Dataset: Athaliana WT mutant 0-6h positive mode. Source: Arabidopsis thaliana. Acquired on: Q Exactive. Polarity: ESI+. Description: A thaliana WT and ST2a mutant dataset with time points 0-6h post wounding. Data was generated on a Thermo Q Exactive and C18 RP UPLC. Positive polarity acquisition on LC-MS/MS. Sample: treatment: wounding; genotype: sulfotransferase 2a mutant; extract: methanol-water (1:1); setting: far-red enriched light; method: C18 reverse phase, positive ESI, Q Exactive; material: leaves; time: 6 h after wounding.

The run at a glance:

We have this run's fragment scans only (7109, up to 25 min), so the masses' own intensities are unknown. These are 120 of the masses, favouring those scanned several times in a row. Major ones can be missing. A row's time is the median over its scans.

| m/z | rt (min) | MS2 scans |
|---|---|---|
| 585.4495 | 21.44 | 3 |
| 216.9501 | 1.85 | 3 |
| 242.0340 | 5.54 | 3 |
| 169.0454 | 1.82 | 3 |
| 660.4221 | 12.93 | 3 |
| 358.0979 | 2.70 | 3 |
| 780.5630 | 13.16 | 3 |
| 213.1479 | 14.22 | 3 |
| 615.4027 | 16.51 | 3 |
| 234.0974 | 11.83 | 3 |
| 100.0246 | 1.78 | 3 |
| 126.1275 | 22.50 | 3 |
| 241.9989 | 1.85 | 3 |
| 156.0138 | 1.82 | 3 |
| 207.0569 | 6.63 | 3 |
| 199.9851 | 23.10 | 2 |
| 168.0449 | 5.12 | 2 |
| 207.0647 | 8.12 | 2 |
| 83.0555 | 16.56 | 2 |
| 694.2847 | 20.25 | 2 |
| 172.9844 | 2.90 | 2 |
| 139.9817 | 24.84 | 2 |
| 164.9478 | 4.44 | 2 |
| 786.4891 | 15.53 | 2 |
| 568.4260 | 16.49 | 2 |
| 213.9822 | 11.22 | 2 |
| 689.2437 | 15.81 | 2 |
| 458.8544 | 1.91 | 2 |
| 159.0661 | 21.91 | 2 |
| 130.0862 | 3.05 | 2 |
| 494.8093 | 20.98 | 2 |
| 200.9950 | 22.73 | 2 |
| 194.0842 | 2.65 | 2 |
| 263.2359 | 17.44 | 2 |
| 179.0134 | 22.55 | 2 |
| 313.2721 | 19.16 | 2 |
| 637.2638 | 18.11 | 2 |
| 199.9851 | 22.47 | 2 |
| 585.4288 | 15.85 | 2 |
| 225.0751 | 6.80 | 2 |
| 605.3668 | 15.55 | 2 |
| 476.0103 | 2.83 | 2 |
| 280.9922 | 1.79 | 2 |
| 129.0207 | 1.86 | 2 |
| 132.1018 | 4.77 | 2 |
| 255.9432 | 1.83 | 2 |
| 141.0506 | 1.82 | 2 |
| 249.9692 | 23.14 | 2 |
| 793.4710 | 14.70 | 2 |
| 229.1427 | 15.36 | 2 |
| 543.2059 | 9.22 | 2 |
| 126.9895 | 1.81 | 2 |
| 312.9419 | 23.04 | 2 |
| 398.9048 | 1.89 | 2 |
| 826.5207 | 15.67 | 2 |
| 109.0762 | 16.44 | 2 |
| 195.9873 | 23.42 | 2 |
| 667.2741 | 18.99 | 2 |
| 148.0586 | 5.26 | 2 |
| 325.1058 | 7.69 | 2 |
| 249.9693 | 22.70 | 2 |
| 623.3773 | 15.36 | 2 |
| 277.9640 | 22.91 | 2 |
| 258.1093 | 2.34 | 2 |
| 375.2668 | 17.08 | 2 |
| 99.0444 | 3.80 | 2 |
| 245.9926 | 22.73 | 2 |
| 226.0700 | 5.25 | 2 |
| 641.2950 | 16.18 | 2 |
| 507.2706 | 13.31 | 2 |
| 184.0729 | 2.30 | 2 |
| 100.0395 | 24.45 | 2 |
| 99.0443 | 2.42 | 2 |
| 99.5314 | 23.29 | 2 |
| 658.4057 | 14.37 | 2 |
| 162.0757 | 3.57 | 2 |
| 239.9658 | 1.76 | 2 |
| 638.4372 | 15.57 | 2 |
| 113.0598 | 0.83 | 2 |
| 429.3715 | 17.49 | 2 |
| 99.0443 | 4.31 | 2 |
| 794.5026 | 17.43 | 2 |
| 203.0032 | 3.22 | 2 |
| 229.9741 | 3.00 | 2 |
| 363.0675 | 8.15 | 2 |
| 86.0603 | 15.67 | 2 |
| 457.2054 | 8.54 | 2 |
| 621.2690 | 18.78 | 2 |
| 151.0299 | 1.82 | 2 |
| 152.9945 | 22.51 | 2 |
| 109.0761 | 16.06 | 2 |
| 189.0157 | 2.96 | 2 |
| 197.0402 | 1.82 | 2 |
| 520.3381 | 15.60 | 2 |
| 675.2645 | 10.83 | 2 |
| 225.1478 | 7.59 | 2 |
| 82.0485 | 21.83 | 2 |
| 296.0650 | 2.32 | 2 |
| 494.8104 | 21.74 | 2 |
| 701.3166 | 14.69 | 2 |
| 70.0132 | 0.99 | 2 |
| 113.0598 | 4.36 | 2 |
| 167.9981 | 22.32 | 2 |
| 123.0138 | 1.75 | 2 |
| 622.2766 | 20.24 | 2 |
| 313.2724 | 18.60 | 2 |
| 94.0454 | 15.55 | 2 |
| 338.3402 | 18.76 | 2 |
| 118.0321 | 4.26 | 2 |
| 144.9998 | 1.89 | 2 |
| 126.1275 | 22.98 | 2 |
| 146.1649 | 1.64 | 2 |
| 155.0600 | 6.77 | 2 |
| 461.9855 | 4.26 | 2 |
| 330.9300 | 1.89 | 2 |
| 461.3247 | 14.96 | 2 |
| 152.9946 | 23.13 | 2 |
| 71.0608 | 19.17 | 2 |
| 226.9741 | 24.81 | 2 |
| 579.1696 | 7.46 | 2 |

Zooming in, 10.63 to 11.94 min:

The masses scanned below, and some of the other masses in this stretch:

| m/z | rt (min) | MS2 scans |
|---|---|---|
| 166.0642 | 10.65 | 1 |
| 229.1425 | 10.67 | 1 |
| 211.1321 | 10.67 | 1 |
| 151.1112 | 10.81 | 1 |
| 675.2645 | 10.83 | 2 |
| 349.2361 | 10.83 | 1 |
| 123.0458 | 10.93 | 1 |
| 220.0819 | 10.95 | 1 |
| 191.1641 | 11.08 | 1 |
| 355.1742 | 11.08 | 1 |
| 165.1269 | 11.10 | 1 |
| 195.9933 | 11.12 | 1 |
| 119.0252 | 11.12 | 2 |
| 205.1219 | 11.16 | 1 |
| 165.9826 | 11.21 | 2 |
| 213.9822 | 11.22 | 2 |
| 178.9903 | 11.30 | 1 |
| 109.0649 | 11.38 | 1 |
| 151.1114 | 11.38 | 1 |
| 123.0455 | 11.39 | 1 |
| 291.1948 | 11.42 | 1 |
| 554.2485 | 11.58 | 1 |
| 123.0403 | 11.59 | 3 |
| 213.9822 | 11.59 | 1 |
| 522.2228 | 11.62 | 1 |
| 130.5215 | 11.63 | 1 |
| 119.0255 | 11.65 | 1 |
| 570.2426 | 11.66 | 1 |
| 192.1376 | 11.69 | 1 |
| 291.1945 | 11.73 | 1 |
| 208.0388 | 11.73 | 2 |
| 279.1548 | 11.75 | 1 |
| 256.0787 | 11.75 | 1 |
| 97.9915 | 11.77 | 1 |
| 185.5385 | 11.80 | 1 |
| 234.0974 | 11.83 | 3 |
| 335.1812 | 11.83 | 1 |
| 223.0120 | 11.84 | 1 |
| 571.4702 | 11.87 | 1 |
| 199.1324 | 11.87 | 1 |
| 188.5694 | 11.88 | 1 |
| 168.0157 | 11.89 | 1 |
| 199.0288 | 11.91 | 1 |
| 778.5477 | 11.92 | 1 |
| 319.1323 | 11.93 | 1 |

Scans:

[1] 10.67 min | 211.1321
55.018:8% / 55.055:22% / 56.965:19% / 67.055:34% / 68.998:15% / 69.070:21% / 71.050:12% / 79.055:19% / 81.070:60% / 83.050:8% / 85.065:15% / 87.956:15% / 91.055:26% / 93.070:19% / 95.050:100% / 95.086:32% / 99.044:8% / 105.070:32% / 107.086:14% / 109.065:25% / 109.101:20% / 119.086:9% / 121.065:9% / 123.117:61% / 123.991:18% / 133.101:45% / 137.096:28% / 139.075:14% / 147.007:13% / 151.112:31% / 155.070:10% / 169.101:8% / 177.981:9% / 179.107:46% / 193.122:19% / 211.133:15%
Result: The ion is C12H19O3+.
Fragment ions: m/z 55.018 C3H3O+; m/z 55.055 C4H7+; m/z 67.055 C5H7+; m/z 68.998 C3HO2+; m/z 69.070 C5H9+; m/z 71.050 C4H7O+; m/z 79.055 C6H7+; m/z 81.070 C6H9+; m/z 83.050 C5H7O+; m/z 85.065 C5H9O+; m/z 91.055 C7H7+; m/z 93.070 C7H9+; m/z 95.050 C6H7O+; m/z 95.086 C7H11+; m/z 99.044 C5H7O2+; m/z 105.070 C8H9+; m/z 107.086 C8H11+; m/z 109.065 C7H9O+; m/z 109.101 C8H13+; m/z 119.086 C9H11+ (C3H8O3 lost); m/z 121.065 C8H9O+ (C4H10O2 lost); m/z 123.117 C9H15+ (C3H4O3 lost); m/z 133.101 C10H13+ (C2H6O3 lost); m/z 137.096 C9H13O+ (C3H6O2 lost); m/z 139.075 C8H11O2+ (C4H8O lost); m/z 151.112 C10H15O+ (C2H4O2 lost); m/z 155.070 C8H11O3+ (C4H8 lost); m/z 179.107 C11H15O2+ (CH4O lost); m/z 193.122 C12H17O2+ (H2O lost); m/z 211.133 precursor

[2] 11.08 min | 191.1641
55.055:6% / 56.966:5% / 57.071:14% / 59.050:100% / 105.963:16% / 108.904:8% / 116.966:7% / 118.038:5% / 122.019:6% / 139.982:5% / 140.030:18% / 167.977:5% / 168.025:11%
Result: Likely formula C10H22O3 ([M+H]+, ion C10H23O3+). Likely class: Organooxygen compounds.
Fragment ions: m/z 55.055 C4H7+; m/z 57.071 C4H9+; m/z 59.050 C3H7O+

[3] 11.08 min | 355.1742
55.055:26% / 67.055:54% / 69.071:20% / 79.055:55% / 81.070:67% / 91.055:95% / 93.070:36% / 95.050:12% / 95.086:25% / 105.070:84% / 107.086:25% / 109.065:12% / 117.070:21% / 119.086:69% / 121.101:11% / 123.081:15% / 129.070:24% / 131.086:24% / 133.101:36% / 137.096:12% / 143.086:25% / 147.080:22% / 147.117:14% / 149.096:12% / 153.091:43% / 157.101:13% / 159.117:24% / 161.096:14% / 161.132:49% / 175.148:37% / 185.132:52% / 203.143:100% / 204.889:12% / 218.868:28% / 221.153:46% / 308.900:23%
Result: Candidate ion formulas, none certain: C18H27O7+, score 0.85. If right, neutral C18H26O7, [M+H]+. Under C18H27O7+: peaks explained: 221.153 C14H21O2+, 203.143 C14H19O+, 185.132 C14H17+, 175.148 C13H19+, 161.132 C12H17+, 161.096 C11H13O+, 159.117 C12H15+, 157.101 C12H13+, 153.091 C9H13O2+, 149.096 C10H13O+, 147.117 C11H15+, 147.080 C10H11O+, 143.086 C11H11+, 137.096 C9H13O+, 133.101 C10H13+, 131.086 C10H11+, 129.070 C10H9+, 123.081 C8H11O+, 121.101 C9H13+, 119.086 C9H11+, 117.070 C9H9+, 109.065 C7H9O+, 107.086 C8H11+, 105.070 C8H9+, 95.086 C7H11+, 95.050 C6H7O+, 93.070 C7H9+, 91.055 C7H7+, 81.070 C6H9+, 79.055 C6H7+, 69.071 C5H9+, 67.055 C5H7+, 55.055 C4H7+.

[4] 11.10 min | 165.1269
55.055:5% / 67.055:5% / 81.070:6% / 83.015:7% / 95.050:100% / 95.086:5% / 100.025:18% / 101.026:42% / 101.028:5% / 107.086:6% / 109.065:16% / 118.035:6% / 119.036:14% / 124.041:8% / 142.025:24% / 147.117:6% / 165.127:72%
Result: Likely formula C11H16O ([M+H]+, ion C11H17O+).
Fragment ions: m/z 55.055 C4H7+; m/z 67.055 C5H7+ (C6H10O lost); m/z 81.070 C6H9+ (C5H8O lost); m/z 95.050 C6H7O+ (C5H10 lost); m/z 95.086 C7H11+ (C4H6O lost); m/z 107.086 C8H11+ (C3H6O lost); m/z 109.065 C7H9O+ (C4H8 lost); m/z 147.117 C11H15+ (H2O lost); m/z 165.127 precursor

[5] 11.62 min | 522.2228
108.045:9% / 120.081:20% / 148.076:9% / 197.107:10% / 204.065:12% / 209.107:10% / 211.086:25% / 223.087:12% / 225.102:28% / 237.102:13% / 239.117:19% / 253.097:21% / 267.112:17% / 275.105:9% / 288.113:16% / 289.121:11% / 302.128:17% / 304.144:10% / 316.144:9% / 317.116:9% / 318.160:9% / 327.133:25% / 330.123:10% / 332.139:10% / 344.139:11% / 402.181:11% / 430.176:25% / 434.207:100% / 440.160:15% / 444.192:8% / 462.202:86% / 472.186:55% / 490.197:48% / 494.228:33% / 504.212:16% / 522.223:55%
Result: Likely formula C28H31N3O7 ([M+H]+, ion C28H32N3O7+).
Fragment ions: m/z 108.045 C6H6NO+; m/z 120.081 C8H10N+; m/z 148.076 C9H10NO+; m/z 197.107 C13H13N2+; m/z 204.065 C11H10NO3+; m/z 209.107 C14H13N2+; m/z 211.086 C13H11N2O+; m/z 223.087 C14H11N2O+; m/z 225.102 C14H13N2O+; m/z 237.102 C15H13N2O+; m/z 288.113 C18H14N3O+; m/z 289.121 C18H15N3O+•; m/z 302.128 C19H16N3O+; m/z 316.144 C20H18N3O+; m/z 318.160 C20H20N3O+; m/z 327.133 C15H21NO7+•; m/z 330.123 C20H16N3O2+; m/z 332.139 C20H18N3O2+; m/z 344.139 C18H20N2O5+•; m/z 402.181 C24H24N3O3+; m/z 430.176 C25H24N3O4+ (C3H8O3 lost); m/z 434.207 C25H28N3O4+ (C3H4O3 lost); m/z 444.192 C26H26N3O4+ (C2H6O3 lost); m/z 462.202 C26H28N3O5+ (C2H4O2 lost); m/z 472.186 C27H26N3O5+; m/z 490.197 C27H28N3O6+ (CH4O lost); m/z 494.228 C27H32N3O6+ (CO lost); m/z 522.223 precursor

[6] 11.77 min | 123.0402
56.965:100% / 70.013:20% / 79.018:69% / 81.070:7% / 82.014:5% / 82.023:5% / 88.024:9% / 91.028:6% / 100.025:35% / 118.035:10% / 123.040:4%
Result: No confident match or formula.

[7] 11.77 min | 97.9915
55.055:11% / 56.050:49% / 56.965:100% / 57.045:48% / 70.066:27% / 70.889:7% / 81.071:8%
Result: Unknown.

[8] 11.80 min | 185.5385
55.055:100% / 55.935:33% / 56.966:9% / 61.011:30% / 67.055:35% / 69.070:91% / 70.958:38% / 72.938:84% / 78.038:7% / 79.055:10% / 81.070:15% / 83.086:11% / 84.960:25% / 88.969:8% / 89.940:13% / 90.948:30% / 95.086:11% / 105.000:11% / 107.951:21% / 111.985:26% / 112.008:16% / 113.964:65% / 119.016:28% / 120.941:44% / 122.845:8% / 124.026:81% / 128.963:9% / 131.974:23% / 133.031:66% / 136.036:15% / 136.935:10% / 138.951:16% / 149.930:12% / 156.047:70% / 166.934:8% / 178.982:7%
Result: No confident match or formula.

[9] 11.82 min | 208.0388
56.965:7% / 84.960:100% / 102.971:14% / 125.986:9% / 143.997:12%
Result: Reads as inorganic or metal-containing ion.

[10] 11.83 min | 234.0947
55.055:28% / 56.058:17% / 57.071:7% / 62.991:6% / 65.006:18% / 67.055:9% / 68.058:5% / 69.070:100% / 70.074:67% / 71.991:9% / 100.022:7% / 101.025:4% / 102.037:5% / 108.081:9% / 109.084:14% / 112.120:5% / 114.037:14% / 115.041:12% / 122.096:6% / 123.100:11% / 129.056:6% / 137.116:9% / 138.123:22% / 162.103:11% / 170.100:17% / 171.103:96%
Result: Low-mass fragments fit 162.103 C9H12N3+, 122.096 C8H12N+, 108.081 C7H10N+, 69.070 C5H9+, 67.055 C5H7+, 57.071 C4H9+, 55.055 C4H7+.

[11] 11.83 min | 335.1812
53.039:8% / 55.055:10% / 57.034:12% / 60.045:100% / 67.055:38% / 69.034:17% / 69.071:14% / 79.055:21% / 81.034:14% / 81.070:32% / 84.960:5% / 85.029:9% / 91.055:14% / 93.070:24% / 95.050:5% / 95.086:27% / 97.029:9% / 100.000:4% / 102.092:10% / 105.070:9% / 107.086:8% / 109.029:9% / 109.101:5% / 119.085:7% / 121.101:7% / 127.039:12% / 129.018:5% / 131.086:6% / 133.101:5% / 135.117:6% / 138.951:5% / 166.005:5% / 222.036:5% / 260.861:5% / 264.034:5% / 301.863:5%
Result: Ion formula probably C17H28NaO5+. This spectrum alone may not be enough to confirm it.
Fragment ions: m/z 53.039 C4H5+; m/z 55.055 C4H7+; m/z 57.034 C3H5O+; m/z 67.055 C5H7+; m/z 69.034 C4H5O+; m/z 69.071 C5H9+; m/z 79.055 C6H7+; m/z 81.034 C5H5O+; m/z 81.070 C6H9+; m/z 85.029 C4H5O2+; m/z 91.055 C7H7+; m/z 93.070 C7H9+; m/z 95.050 C6H7O+; m/z 95.086 C7H11+; m/z 97.029 C5H5O2+; m/z 105.070 C8H9+; m/z 107.086 C8H11+; m/z 109.029 C6H5O2+; m/z 109.101 C8H13+; m/z 119.085 C9H11+; m/z 121.101 C9H13+; m/z 127.039 C6H7O3+; m/z 129.018 C5H5O4+; m/z 131.086 C10H11+; m/z 133.101 C10H13+; m/z 135.117 C10H15+
Ranked candidates for C17H28O5 [M+Na]+: 0.06 Arteether, CCOC1OC2OC3(C)CCC4C(C)CCC(C1C)C24OO3; 0.04 C=CCC1(C)C2OC(C)(C)OC2OC1(C)C1COC(C)(C)O1; 0.90 other

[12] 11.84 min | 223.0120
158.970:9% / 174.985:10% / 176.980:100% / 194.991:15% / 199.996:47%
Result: Reads as metal adduct ion.

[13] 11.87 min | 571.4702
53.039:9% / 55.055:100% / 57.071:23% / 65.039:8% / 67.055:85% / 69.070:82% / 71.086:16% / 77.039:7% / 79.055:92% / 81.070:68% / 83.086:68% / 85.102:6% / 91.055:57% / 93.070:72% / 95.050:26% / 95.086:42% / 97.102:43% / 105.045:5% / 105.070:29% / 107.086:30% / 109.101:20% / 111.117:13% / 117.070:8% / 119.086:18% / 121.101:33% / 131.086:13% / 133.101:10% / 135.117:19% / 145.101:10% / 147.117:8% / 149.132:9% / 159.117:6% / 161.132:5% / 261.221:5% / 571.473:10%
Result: Ion formula probably C37H63O4+.
Fragment ions: m/z 53.039 C4H5+; m/z 55.055 C4H7+; m/z 57.071 C4H9+; m/z 65.039 C5H5+; m/z 67.055 C5H7+; m/z 69.070 C5H9+; m/z 71.086 C5H11+; m/z 77.039 C6H5+; m/z 79.055 C6H7+; m/z 81.070 C6H9+; m/z 83.086 C6H11+; m/z 85.102 C6H13+; m/z 91.055 C7H7+; m/z 93.070 C7H9+; m/z 95.050 C6H7O+; m/z 95.086 C7H11+; m/z 97.102 C7H13+; m/z 105.070 C8H9+; m/z 107.086 C8H11+; m/z 109.101 C8H13+; m/z 111.117 C8H15+; m/z 117.070 C9H9+; m/z 119.086 C9H11+; m/z 121.101 C9H13+; m/z 131.086 C10H11+; m/z 133.101 C10H13+; m/z 135.117 C10H15+; m/z 145.101 C11H13+; m/z 147.117 C11H15+; m/z 149.132 C11H17+; m/z 159.117 C12H15+; m/z 161.132 C12H17+; m/z 571.473 precursor

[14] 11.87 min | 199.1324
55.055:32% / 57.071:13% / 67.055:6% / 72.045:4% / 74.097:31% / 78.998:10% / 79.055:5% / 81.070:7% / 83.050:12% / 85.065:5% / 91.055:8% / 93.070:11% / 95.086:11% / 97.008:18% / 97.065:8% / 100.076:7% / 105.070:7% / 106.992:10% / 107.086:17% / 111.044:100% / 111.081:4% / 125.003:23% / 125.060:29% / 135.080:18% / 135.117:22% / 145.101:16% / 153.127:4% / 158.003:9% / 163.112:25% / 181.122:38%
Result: Likely formula C11H18O3 ([M+H]+, ion C11H19O3+).
Fragment ions: m/z 55.055 C4H7+; m/z 57.071 C4H9+; m/z 67.055 C5H7+; m/z 79.055 C6H7+; m/z 81.070 C6H9+; m/z 83.050 C5H7O+; m/z 85.065 C5H9O+; m/z 91.055 C7H7+; m/z 93.070 C7H9+; m/z 95.086 C7H11+; m/z 97.065 C6H9O+; m/z 105.070 C8H9+; m/z 107.086 C8H11+ (C3H8O3 lost); m/z 111.044 C6H7O2+ (C5H12O lost); m/z 111.081 C7H11O+ (C4H8O2 lost); m/z 125.060 C7H9O2+ (C4H10O lost); m/z 135.080 C9H11O+; m/z 135.117 C10H15+ (CH2O2 + H2O lost); m/z 145.101 C11H13+ (3 H2O lost); m/z 153.127 C10H17O+ (CH2O2 lost); m/z 163.112 C11H15O+ (2 H2O lost); m/z 181.122 C11H17O2+ (H2O lost)

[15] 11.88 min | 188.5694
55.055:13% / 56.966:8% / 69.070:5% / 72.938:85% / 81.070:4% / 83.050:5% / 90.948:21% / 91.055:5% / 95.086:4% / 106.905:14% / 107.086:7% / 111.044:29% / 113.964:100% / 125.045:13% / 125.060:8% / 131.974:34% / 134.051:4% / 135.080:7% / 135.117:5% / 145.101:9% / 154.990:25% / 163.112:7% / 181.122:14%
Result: No annotation.

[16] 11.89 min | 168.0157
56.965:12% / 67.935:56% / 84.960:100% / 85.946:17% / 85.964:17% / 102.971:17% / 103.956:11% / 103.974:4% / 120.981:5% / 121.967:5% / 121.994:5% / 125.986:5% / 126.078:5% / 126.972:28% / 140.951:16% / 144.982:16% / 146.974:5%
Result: Reads as inorganic or metal-containing ion.

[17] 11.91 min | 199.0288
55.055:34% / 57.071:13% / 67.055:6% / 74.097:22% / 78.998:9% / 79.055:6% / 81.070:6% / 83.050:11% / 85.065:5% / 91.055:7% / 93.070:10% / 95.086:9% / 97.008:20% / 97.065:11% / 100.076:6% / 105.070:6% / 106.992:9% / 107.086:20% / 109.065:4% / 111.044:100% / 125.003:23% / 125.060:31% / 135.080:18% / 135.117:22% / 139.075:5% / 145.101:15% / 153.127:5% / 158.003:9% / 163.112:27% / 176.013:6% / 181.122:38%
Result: Low-mass fragments fit 125.060 C7H9O2+, 111.044 C6H7O2+, 91.055 C7H7+, 83.050 C5H7O+, 79.055 C6H7+, 67.055 C5H7+, 57.071 C4H9+, 55.055 C4H7+.

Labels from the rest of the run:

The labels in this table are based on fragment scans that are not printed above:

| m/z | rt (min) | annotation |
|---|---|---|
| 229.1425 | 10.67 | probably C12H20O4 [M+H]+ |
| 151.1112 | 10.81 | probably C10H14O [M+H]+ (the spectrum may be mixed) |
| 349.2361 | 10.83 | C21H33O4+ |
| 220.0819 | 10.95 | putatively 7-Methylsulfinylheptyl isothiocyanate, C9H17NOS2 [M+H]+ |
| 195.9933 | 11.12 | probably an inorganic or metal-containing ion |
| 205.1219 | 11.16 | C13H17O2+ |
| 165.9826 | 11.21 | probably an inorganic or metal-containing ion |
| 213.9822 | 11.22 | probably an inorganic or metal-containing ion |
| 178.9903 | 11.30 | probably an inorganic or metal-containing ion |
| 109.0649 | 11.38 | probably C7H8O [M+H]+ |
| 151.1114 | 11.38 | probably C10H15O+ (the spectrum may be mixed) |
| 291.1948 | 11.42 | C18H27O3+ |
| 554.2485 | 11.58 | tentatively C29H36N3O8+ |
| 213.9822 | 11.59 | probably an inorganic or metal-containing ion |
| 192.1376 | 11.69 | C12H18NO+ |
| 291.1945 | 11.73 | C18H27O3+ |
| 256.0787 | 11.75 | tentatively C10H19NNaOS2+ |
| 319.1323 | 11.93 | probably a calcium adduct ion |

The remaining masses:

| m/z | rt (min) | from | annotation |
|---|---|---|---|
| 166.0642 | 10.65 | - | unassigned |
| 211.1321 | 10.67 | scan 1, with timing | probably [M+H-H2O]+ of the molecule that gives 229.1425 (C12H20O4) |
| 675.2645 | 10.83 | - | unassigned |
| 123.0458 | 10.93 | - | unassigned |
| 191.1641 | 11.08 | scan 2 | probably C10H22O3 [M+H]+ |
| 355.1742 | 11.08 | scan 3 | unassigned |
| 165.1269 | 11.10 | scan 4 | probably C11H16O [M+H]+ |
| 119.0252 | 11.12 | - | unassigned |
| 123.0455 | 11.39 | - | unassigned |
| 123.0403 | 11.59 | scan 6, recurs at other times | unassigned (perhaps background, or a peak's tail) |
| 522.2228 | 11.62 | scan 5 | probably C28H31N3O7 [M+H]+ |
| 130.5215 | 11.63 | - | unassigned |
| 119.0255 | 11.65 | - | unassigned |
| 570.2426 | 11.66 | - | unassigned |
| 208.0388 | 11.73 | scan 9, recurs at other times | probably an inorganic or metal-containing ion (perhaps background, or a peak's tail) |
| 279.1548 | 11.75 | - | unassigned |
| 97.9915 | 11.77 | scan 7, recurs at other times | unassigned (perhaps background, or a peak's tail) |
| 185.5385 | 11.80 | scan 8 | unassigned |
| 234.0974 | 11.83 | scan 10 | unassigned |
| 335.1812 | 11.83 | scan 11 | tentatively C17H28NaO5+ |
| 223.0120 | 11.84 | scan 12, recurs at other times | probably a metal adduct ion (perhaps background, or a peak's tail) |
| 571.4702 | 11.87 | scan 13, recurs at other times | tentatively C37H63O4+ (perhaps background, or a peak's tail) |
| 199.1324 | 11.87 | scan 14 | probably C11H18O3 [M+H]+ |
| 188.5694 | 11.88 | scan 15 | unassigned |
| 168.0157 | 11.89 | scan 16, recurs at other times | probably an inorganic or metal-containing ion (perhaps background, or a peak's tail) |
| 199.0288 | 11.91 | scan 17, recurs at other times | unassigned (perhaps background, or a peak's tail) |
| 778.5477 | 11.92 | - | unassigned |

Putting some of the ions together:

- At 10.67 min, 2 masses probably come from one molecule, C12H20O4: 229.1425 [M+H]+ and 211.1321 [M+H-H2O]+.